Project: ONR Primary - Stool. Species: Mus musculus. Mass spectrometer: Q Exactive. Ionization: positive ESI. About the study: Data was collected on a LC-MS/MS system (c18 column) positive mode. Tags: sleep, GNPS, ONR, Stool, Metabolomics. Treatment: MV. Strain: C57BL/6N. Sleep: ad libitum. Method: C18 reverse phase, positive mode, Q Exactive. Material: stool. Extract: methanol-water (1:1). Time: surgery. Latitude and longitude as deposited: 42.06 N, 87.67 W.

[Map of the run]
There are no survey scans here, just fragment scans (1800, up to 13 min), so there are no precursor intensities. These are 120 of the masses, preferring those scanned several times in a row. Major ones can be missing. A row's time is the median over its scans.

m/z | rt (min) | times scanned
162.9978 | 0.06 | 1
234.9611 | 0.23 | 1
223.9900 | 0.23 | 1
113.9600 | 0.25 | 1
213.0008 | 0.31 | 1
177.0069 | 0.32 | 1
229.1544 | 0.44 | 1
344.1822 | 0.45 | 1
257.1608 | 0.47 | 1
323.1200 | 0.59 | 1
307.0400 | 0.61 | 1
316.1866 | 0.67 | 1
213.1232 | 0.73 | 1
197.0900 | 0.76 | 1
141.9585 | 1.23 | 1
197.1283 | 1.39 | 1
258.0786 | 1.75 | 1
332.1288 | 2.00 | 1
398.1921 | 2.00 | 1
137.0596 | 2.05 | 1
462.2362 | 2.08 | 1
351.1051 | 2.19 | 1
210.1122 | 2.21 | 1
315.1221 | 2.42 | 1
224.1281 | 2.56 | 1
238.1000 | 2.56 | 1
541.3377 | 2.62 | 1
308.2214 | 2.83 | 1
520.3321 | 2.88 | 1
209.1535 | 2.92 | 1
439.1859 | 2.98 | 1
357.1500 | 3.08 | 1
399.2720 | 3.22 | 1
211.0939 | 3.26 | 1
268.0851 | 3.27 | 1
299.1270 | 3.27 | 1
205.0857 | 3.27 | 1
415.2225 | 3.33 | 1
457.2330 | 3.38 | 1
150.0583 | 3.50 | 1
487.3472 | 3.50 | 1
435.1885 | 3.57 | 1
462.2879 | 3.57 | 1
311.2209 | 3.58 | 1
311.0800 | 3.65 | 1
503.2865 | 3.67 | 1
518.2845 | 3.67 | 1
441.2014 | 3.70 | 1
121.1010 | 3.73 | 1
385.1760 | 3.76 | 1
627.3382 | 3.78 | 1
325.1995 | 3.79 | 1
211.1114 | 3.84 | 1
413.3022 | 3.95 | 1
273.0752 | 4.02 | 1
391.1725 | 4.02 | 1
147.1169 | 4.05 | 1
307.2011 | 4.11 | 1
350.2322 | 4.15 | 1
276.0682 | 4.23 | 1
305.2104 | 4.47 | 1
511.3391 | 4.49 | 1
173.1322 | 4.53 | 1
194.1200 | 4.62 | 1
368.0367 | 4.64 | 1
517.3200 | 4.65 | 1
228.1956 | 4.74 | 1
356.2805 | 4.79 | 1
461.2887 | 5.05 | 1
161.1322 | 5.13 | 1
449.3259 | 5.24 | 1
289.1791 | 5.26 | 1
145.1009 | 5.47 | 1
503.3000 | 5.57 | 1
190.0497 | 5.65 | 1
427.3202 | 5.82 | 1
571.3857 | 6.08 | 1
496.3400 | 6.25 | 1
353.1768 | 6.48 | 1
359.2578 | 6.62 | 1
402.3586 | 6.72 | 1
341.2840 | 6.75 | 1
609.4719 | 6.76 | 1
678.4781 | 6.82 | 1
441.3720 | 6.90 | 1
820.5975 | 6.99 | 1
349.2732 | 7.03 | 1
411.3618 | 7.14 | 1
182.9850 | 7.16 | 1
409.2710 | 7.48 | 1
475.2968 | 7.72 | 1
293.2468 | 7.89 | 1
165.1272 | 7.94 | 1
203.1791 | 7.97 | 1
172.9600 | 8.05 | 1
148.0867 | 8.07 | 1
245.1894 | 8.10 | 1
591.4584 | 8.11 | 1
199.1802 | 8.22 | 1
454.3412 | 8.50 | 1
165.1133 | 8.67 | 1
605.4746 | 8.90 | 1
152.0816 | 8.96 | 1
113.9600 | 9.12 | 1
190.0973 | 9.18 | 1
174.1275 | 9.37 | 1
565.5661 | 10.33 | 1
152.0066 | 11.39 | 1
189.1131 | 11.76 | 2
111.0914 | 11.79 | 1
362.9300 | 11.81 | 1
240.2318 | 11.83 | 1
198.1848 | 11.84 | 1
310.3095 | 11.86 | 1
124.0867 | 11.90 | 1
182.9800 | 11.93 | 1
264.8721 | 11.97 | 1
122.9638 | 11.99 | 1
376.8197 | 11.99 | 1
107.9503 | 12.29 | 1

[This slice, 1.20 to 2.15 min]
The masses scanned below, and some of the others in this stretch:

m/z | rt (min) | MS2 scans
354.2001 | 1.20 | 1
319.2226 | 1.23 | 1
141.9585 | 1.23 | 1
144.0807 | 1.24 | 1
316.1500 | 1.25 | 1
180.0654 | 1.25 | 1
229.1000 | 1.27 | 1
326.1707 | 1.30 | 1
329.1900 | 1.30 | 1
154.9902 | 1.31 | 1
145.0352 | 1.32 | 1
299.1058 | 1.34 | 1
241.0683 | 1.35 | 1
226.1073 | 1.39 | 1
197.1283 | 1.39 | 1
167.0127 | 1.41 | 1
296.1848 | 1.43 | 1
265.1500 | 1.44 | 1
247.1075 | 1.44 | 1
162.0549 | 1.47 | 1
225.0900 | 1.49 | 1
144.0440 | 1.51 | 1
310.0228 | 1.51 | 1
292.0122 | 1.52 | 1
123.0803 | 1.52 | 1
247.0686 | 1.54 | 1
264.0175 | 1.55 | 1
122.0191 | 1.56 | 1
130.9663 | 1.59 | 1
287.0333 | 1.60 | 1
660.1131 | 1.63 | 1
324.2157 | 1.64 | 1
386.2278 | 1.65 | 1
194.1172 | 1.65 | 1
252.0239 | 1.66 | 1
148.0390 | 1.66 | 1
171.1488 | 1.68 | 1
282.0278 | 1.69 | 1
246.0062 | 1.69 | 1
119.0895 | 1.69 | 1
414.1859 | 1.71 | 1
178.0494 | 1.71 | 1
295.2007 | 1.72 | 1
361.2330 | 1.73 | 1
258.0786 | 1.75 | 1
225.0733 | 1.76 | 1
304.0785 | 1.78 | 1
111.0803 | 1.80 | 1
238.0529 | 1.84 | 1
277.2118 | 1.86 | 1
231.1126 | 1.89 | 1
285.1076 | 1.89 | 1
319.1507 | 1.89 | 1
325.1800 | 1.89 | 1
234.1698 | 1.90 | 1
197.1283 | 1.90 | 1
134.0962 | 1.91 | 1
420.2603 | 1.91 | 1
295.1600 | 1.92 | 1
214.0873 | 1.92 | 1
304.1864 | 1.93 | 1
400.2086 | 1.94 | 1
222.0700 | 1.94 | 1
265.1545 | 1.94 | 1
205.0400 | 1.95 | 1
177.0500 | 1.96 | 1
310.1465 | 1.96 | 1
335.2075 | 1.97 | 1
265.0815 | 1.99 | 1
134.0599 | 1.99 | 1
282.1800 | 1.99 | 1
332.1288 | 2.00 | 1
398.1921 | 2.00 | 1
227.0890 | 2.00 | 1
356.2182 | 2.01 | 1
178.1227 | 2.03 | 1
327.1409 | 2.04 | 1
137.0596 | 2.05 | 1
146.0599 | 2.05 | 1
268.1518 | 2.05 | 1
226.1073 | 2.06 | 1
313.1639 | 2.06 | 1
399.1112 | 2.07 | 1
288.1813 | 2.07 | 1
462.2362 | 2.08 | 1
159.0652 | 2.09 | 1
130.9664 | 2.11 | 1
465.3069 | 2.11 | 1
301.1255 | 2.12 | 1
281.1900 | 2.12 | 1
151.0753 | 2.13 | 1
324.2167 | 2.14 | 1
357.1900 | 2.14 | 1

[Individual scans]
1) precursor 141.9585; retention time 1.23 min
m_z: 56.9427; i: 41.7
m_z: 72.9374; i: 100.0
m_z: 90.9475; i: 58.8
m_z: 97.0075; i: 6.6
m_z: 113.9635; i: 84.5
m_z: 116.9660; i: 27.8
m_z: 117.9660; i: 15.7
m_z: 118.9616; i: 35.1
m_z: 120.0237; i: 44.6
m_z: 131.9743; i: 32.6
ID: Reads as inorganic or metal-containing ion.

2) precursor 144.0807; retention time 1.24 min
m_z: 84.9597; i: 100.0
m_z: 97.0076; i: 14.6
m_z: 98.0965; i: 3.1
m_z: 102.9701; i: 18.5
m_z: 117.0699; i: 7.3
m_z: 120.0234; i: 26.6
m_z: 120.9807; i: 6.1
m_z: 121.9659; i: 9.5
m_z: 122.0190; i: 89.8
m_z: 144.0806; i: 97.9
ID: Best ion formula, uncertain: C10H10N+. Another ion of the same compound would help confirm this. Some main peaks are unassigned, so the spectrum may be mixed.

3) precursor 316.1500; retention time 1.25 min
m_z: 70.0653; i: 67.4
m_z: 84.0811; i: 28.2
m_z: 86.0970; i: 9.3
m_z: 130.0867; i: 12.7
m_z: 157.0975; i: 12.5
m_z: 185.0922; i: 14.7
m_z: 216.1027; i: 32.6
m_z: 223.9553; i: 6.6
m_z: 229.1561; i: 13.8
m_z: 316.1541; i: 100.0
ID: By mass alone: 157.0975 C7H13N2O2+, 130.0867 C6H12NO2+, 86.0970 C5H12N+, 84.0811 C5H10N+, 70.0653 C4H8N+.

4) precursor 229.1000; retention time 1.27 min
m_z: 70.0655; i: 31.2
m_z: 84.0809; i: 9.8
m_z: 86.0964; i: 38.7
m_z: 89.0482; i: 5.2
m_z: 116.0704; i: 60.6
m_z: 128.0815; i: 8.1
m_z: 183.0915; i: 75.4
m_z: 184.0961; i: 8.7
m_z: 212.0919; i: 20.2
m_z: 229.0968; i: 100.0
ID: By mass alone: 116.0704 C5H10NO2+, 86.0964 C5H12N+, 84.0809 C5H10N+, 70.0655 C4H8N+.

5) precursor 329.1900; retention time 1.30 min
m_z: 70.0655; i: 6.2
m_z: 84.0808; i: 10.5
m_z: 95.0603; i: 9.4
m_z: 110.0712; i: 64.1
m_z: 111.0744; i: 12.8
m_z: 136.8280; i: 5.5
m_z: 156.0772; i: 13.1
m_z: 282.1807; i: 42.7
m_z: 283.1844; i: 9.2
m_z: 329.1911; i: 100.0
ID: By mass alone: 110.0712 C5H8N3+, 95.0603 C5H7N2+, 84.0808 C5H10N+, 70.0655 C4H8N+.

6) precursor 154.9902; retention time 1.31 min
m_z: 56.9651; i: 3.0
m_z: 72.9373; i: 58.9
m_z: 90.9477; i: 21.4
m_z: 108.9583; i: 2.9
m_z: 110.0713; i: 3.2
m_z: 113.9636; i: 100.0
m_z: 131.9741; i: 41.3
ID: Reads as inorganic or metal-containing ion.

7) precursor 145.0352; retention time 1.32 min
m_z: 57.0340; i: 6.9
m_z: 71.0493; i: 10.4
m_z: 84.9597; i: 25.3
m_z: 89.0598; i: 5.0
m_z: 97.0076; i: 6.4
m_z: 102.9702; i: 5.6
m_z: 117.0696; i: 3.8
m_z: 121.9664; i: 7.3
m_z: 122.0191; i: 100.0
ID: By mass alone: 71.0493 C4H7O+.

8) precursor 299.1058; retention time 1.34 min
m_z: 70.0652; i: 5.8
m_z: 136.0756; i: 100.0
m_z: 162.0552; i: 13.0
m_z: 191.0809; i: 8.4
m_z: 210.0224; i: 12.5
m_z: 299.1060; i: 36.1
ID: Best ion formula, uncertain: C13H19N2O4S+.
Peaks:
  299.1060 C13H19N2O4S+ precursor
  210.0224 C9H8NO3S+ loss of C4H11NO
  191.0809 C10H11N2O2+
  162.0552 C9H8NO2+
  136.0756 C8H10NO+
  70.0652 C4H8N+

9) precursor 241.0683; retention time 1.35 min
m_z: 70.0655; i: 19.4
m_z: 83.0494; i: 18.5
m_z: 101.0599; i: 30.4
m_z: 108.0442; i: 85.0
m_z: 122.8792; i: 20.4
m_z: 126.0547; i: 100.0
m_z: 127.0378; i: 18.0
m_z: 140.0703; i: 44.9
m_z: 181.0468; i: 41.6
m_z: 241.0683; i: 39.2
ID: Precursor loses C2H4O2 to 181.0468. By mass alone: 108.0442 C6H6NO+, 101.0599 C5H9O2+, 83.0494 C5H7O+, 70.0655 C4H8N+.

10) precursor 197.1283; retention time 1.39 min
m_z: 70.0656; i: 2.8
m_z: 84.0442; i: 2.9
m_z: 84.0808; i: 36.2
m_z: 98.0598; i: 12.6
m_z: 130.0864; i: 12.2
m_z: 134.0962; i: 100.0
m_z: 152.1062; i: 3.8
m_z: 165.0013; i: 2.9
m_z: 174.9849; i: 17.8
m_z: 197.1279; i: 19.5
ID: [M+H]+ of C10H16N2O2, probably alpha-Amino-1H-pyrrole-1-hexanoic acid, NC(CCCCn1cccc1)C(=O)O. Class: Carboxylic acids and derivatives.
Ranked candidates for C10H16N2O2 [M+H]+:
  alpha-Amino-1H-pyrrole-1-hexanoic acid, NC(CCCCn1cccc1)C(=O)O (0.71)
  other (0.29)
Peaks:
  197.1279 C10H17N2O2+ precursor
  134.0962 C9H12N+ loss of CH5NO2
  130.0864 C6H12NO2+ loss of C4H5N
  98.0598 C5H8NO+ loss of C5H9NO
  84.0808 C5H10N+

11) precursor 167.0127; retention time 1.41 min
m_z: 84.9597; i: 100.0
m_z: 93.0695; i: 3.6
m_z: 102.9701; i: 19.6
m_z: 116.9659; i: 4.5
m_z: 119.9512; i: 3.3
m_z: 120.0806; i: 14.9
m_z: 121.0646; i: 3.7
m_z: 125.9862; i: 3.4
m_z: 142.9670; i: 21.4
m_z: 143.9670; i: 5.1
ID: Likely calcium adduct ion: CaC5H7N2O2+.

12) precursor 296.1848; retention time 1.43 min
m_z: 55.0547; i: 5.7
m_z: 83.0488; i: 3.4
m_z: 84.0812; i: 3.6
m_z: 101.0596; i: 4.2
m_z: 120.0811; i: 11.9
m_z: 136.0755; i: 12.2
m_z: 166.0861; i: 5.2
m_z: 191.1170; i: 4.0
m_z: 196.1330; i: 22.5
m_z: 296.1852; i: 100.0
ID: Best ion formula, uncertain: C16H26NO4+. This scan alone may not settle the call.
Peaks:
  296.1852 C16H26NO4+ precursor
  196.1330 C11H18NO2+
  166.0861 C9H12NO2+
  136.0755 C8H10NO+
  120.0811 C8H10N+
  101.0596 C5H9O2+
  84.0812 C5H10N+
  83.0488 C5H7O+
  55.0547 C4H7+

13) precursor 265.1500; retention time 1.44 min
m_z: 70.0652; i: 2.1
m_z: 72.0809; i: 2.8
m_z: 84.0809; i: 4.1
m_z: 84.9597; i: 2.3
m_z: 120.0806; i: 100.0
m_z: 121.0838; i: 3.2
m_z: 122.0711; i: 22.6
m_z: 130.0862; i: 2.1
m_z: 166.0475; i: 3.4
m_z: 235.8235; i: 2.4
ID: Ranked ion formulas (unconfirmed): C9H21N4O5+, score 0.63. The first would be C9H20N4O5 as [M+H]+. Assuming C9H21N4O5+: assigned ions: 122.0711 C6H8N3+, 120.0806 C8H10N+, 84.0809 C5H10N+.

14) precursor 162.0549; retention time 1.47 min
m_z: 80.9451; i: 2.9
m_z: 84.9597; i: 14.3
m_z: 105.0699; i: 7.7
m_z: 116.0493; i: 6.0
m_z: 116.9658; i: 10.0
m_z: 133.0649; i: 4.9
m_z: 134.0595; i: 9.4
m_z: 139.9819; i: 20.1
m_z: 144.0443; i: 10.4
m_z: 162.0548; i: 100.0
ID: Best ion formula, uncertain: C9H8NO2+.

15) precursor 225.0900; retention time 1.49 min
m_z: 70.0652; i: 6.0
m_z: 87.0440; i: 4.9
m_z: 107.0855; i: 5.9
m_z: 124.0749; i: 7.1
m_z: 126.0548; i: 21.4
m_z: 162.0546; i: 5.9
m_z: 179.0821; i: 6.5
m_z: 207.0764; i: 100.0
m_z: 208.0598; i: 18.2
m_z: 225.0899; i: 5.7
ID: By mass alone: 107.0855 C8H11+, 70.0652 C4H8N+.

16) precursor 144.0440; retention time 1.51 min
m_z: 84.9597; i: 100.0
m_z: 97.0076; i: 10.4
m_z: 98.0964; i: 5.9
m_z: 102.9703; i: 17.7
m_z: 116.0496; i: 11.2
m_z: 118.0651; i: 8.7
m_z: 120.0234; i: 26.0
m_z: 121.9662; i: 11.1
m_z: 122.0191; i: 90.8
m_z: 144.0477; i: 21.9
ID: Best ion formula, uncertain: C9H6NO+. This scan alone may not settle the call. Some main peaks are unassigned, so the spectrum may be mixed.

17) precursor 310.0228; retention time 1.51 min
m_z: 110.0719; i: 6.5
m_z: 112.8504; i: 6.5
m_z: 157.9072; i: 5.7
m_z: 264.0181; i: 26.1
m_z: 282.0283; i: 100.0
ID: Ranked ion formulas (unconfirmed): C9H12NO9S+, score 0.10. Precursor loses CO to 282.0283, CH2O2 to 264.0181.

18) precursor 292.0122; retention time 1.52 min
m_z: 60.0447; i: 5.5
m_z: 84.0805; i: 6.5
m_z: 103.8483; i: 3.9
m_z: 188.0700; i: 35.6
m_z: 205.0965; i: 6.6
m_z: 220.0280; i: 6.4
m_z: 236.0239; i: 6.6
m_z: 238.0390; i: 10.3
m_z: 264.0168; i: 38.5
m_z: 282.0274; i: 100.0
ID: Precursor loses CO to 264.0168. By mass alone: 84.0805 C5H10N+, 60.0447 C2H6NO+.

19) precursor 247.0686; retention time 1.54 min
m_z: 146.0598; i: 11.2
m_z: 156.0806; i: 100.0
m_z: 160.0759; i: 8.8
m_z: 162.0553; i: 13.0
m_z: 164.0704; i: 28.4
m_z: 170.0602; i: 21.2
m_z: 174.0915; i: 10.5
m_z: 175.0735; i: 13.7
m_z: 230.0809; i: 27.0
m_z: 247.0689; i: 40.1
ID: No confident match or formula.

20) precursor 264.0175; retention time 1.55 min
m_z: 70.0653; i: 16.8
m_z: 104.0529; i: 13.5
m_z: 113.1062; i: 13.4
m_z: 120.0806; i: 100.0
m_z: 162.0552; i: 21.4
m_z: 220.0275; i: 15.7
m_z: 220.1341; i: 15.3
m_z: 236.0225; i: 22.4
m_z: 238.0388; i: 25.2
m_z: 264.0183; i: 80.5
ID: Ranked ion formulas (unconfirmed): C8H10NO7S+, score 0.25. Precursor loses CO to 236.0225, CO2 to 220.0275. By mass alone: 70.0653 C4H8N+.

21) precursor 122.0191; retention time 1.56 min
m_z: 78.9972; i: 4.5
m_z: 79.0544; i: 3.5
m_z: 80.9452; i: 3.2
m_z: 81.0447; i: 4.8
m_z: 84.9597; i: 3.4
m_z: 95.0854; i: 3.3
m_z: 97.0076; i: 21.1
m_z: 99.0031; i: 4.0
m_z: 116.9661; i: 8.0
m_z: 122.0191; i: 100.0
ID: Unassigned.

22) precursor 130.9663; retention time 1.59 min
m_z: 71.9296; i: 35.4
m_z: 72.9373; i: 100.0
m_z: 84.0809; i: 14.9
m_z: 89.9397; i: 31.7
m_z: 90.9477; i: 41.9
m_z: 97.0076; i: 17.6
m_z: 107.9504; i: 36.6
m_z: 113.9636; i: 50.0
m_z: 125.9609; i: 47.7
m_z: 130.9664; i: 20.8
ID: Reads as inorganic or metal-containing ion.

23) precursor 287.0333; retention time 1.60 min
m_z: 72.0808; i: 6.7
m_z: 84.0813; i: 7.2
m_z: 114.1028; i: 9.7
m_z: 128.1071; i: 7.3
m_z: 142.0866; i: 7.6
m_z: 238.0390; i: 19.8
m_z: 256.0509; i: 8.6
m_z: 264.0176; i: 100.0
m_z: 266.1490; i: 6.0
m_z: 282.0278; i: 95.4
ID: By mass alone: 84.0813 C5H10N+, 72.0808 C4H10N+.

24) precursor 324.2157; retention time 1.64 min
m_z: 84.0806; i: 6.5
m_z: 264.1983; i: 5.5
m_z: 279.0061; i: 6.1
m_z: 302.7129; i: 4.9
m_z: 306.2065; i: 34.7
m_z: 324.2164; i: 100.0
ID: Best ion formula, uncertain: C18H30NO4+.
Ranked candidates for C18H29NO4 [M+H]+:
  CCC(O)c1ccc(OCC(O)CN2CCCCC2)c(OC)c1 (0.13)
  other (0.87)
Peaks:
  324.2164 C18H30NO4+ precursor
  306.2065 C18H28NO3+ loss of H2O
  84.0806 C5H10N+

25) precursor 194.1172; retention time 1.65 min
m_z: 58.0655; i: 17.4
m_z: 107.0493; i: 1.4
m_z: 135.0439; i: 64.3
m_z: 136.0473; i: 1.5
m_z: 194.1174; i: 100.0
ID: Ion C11H16NO2+, likely [M]+ of C11H16NO2; structure open.
Ranked candidates for C11H16NO2 [M]+:
  (4-carboxyphenyl)methyl-trimethylazanium, C[N+](C)(C)Cc1ccc(C(=O)O)cc1 (0.50)
  (3-carboxyphenyl)methyl-trimethylazanium, C[N+](C)(C)Cc1cccc(C(=O)O)c1 (0.06)
  other (0.44)
Peaks:
  194.1174 C11H16NO2+ precursor
  135.0439 C8H7O2+ loss of C3H9N
  58.0655 C3H8N+

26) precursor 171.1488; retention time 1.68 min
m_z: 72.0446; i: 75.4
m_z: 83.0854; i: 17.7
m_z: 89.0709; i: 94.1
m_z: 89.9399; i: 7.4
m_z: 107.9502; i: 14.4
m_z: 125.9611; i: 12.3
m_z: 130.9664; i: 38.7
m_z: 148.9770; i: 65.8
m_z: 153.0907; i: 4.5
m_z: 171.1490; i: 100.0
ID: Tentatively 3-Cyclohexyl-1,1-dimethylurea, CN(C)C(=O)NC1CCCCC1 (C9H18N2O, [M+H]+).
Ranked candidates for C9H18N2O [M+H]+:
  3-Cyclohexyl-1,1-dimethylurea, CN(C)C(=O)NC1CCCCC1 (0.59)
  other (0.41)
Peaks:
  171.1490 C9H19N2O+ precursor
  89.0709 C3H9N2O+ loss of C6H10
  83.0854 C6H11+ loss of C3H8N2O
  72.0446 C3H6NO+ loss of C6H13N

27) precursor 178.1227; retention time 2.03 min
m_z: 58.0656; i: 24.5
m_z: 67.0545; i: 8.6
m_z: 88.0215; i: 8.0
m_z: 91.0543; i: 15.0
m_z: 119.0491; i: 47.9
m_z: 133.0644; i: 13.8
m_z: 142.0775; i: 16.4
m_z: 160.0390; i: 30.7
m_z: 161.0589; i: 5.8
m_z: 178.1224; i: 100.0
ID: Ion C11H16NO+, likely [M+H]+ of C11H15NO; structure open.
Peaks:
  178.1224 C11H16NO+ precursor
  142.0775 C11H10+•
  133.0644 C9H9O+ loss of C2H7N
  119.0491 C8H7O+ loss of C3H9N
  91.0543 C7H7+ loss of C4H9NO
  67.0545 C5H7+
  58.0656 C3H8N+

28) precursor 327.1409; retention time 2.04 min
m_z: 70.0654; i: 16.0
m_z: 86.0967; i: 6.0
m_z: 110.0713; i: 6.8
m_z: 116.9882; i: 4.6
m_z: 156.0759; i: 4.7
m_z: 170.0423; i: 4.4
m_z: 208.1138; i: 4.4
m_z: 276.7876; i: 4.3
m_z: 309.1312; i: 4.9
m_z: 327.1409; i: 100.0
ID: Ranked ion formulas (unconfirmed): C12H19N6O5+, score 0.19. Precursor loses H2O to 309.1312. By mass alone: 110.0713 C5H8N3+, 86.0967 C5H12N+, 70.0654 C4H8N+.

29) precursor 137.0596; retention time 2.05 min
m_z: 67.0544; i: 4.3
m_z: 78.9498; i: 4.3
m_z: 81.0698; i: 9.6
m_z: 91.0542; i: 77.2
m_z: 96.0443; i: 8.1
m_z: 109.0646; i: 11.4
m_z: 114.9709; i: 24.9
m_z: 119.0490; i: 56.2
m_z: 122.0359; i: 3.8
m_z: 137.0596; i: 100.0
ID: Tentatively Phenylacetic acid, O=C(O)Cc1ccccc1 (C8H8O2, [M+H]+).
Ranked candidates for C8H8O2 [M+H]+:
  Phenylacetic acid, O=C(O)Cc1ccccc1 (0.61)
  2'-Hydroxyacetophenone, CC(=O)c1ccccc1O (0.03)
  other (0.36)
Peaks:
  137.0596 C8H9O2+ precursor
  119.0490 C8H7O+ loss of H2O
  109.0646 C7H9O+ loss of CO
  91.0542 C7H7+ loss of CH2O2
  81.0698 C6H9+ loss of C2O2
  67.0544 C5H7+ loss of C3H2O2

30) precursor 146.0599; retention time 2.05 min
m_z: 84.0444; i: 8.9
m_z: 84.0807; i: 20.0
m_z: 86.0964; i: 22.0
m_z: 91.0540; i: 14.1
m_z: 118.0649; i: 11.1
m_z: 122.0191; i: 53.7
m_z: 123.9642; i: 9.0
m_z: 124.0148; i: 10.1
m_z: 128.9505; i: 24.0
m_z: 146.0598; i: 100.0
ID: Composition C9H8NO+; not identified further. This scan alone may not settle the call. Some main peaks are unassigned, so the spectrum may be mixed.

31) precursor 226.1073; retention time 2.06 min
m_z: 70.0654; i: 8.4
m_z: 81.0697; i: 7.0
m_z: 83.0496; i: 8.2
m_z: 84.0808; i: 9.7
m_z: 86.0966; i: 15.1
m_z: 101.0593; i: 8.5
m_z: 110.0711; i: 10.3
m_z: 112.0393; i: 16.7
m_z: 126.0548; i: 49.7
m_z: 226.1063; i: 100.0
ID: Best ion formula, uncertain: C11H16NO4+. This scan alone may not settle the call.
Peaks:
  226.1063 C11H16NO4+ precursor
  126.0548 C6H8NO2+
  112.0393 C5H6NO2+
  101.0593 C5H9O2+
  86.0966 C5H12N+
  84.0808 C5H10N+
  83.0496 C5H7O+
  81.0697 C6H9+
  70.0654 C4H8N+

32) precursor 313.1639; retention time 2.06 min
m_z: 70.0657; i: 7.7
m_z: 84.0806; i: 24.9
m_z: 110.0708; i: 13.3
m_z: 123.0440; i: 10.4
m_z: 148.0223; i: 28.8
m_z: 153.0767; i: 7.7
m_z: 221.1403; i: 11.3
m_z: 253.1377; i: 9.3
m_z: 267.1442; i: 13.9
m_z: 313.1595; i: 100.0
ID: By mass alone: 123.0440 C7H7O2+, 110.0708 C5H8N3+, 84.0806 C5H10N+, 70.0657 C4H8N+.

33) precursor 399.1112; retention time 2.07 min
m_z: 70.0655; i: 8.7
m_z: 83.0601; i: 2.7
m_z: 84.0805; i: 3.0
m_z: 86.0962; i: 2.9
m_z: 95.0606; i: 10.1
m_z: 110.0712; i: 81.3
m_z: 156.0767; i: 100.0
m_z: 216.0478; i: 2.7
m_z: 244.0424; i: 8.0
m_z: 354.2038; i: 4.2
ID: Ranked ion formulas (unconfirmed): C19H19N4O4S+, score 0.69. The first would be C19H18N4O4S as [M+H]+. Assuming C19H19N4O4S+: fragments: 244.0424 C13H10NO2S+, 156.0767 C6H10N3O2+, 110.0712 C5H8N3+, 95.0606 C5H7N2+, 70.0655 C4H8N+.

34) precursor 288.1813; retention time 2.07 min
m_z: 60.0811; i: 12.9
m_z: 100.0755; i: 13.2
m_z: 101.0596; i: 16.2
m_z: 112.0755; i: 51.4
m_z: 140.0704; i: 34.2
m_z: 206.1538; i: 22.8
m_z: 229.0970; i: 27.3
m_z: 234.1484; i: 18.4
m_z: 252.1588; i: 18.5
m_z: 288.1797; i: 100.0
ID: Best ion formula, uncertain: C14H26NO5+. This scan alone may not settle the call.
Peaks:
  288.1797 C14H26NO5+ precursor
  252.1588 C14H22NO3+ loss of 2 H2O
  234.1484 C14H20NO2+ loss of 3 H2O
  206.1538 C13H20NO+
  140.0704 C7H10NO2+
  112.0755 C6H10NO+
  101.0596 C5H9O2+
  100.0755 C5H10NO+
  60.0811 C3H10N+

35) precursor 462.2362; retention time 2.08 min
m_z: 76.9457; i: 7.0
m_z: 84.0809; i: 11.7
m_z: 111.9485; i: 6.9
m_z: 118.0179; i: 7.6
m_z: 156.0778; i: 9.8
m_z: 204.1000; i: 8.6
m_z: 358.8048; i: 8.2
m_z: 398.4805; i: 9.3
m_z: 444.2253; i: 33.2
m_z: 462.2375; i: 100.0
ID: Precursor loses H2O to 444.2253. By mass alone: 84.0809 C5H10N+.

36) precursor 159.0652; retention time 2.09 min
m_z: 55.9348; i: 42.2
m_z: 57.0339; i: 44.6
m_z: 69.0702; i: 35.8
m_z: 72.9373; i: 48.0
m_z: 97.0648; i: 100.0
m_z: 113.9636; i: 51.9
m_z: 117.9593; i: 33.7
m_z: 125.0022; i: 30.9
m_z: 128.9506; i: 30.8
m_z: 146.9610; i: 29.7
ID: By mass alone: 97.0648 C6H9O+, 69.0702 C5H9+, 57.0339 C3H5O+.

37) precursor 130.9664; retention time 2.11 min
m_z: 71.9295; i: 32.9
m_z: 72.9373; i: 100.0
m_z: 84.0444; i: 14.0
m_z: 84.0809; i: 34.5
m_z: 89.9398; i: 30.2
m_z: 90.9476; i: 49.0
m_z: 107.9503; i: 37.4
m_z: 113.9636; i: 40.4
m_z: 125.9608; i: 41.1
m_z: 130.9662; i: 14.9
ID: Reads as inorganic or metal-containing ion.

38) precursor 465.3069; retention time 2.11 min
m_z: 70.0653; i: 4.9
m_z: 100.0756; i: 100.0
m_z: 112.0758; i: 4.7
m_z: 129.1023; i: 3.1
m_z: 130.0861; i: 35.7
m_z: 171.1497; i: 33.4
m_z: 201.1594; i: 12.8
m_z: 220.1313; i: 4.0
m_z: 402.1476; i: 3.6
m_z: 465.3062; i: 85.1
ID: Ion C24H41N4O5+, likely [M+H]+ of C24H40N4O5; structure open. This scan alone may not settle the call.
Peaks:
  465.3062 C24H41N4O5+ precursor
  201.1594 C10H21N2O2+
  171.1497 C9H19N2O+
  130.0861 C6H12NO2+
  112.0758 C6H10NO+
  100.0756 C5H10NO+
  70.0653 C4H8N+

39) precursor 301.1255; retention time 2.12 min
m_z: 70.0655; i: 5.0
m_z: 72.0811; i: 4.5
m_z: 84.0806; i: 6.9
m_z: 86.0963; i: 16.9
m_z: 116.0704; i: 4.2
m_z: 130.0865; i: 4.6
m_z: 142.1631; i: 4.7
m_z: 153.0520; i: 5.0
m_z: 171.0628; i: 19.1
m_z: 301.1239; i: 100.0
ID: By mass alone: 130.0865 C6H12NO2+, 116.0704 C5H10NO2+, 86.0963 C5H12N+, 84.0806 C5H10N+, 72.0811 C4H10N+, 70.0655 C4H8N+.

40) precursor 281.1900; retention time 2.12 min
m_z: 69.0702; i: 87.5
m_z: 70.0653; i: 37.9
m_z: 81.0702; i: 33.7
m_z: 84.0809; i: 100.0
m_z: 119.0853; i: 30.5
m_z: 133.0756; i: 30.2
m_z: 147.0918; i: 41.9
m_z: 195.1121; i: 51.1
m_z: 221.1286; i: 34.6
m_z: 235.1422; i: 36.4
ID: By mass alone: 119.0853 C9H11+, 81.0702 C6H9+, 70.0653 C4H8N+, 69.0702 C5H9+.

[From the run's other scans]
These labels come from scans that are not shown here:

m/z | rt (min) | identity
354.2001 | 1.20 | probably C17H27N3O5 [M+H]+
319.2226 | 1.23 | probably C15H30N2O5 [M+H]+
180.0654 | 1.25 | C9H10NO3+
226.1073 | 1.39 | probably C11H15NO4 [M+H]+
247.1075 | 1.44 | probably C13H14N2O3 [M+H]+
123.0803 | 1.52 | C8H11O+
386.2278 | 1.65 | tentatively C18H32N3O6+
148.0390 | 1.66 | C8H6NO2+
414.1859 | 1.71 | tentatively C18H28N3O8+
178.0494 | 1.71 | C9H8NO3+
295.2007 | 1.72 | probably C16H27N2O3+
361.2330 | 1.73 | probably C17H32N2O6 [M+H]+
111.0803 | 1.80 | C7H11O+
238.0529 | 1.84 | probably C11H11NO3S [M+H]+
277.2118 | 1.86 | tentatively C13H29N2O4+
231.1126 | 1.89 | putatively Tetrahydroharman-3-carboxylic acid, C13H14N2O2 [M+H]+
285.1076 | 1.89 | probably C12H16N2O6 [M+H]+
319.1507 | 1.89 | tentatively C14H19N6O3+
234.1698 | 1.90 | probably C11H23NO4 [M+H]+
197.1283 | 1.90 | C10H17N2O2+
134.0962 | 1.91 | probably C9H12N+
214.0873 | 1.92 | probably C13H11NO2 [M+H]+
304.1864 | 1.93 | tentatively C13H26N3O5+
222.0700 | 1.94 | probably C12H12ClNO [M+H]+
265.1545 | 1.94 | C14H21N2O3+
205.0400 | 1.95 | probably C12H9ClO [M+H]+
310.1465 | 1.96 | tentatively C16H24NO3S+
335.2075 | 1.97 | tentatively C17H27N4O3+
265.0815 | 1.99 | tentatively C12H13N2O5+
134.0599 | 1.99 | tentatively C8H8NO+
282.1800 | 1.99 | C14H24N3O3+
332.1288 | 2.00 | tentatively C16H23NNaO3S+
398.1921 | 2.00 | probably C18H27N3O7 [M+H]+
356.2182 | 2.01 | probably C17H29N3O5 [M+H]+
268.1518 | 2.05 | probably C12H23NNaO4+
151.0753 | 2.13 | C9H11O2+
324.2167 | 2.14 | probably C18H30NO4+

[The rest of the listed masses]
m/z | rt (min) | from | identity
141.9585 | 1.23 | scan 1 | probably an inorganic or metal-containing ion
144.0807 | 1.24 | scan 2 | tentatively C10H10N+ (the spectrum may be mixed)
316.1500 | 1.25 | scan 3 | unknown
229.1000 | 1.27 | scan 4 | unknown
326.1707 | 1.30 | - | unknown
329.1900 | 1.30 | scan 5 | unknown
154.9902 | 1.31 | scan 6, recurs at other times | probably an inorganic or metal-containing ion (perhaps background, or a peak's tail)
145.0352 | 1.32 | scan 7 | unknown
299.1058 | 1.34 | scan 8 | tentatively C13H19N2O4S+
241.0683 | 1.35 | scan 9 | unknown
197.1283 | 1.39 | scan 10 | likely alpha-Amino-1H-pyrrole-1-hexanoic acid, C10H16N2O2 [M+H]+
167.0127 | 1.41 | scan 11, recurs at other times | probably a calcium adduct ion (perhaps background, or a peak's tail)
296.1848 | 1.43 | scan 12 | tentatively C16H26NO4+
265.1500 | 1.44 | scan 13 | unknown
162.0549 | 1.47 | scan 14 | tentatively C9H8NO2+
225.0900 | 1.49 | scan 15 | unknown
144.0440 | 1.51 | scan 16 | tentatively C9H6NO+ (the spectrum may be mixed)
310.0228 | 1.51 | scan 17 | unknown
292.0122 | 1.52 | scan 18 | unknown
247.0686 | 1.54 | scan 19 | unknown
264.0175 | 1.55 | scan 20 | unknown
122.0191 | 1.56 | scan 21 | unknown
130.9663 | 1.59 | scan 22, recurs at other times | probably an inorganic or metal-containing ion (perhaps background, or a peak's tail)
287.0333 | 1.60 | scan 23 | unknown
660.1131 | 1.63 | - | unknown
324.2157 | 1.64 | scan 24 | tentatively C18H30NO4+
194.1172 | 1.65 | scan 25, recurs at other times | probably C11H16NO2 [M]+ (perhaps background, or a peak's tail)
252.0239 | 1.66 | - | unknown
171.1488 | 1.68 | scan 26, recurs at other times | tentatively 3-Cyclohexyl-1,1-dimethylurea, C9H18N2O [M+H]+ (perhaps background, or a peak's tail)
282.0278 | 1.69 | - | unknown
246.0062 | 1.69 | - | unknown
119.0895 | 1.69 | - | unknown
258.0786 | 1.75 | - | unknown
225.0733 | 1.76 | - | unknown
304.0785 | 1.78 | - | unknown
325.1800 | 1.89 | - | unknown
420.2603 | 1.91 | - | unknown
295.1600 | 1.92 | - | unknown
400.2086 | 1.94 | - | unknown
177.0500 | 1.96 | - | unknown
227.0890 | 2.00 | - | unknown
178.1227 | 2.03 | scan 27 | probably C11H15NO [M+H]+
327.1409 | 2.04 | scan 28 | unknown
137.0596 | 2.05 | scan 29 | tentatively Phenylacetic acid, C8H8O2 [M+H]+
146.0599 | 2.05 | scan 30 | probably C9H8NO+ (the spectrum may be mixed)
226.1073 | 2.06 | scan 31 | tentatively C11H16NO4+
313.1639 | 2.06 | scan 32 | unknown
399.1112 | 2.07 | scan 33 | unknown
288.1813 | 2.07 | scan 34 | tentatively C14H26NO5+
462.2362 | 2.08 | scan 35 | unknown
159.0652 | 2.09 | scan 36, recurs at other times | unknown (perhaps background, or a peak's tail)
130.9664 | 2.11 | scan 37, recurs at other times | probably an inorganic or metal-containing ion (perhaps background, or a peak's tail)
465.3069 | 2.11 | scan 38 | probably C24H40N4O5 [M+H]+
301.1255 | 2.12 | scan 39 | unknown
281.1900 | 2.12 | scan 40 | unknown
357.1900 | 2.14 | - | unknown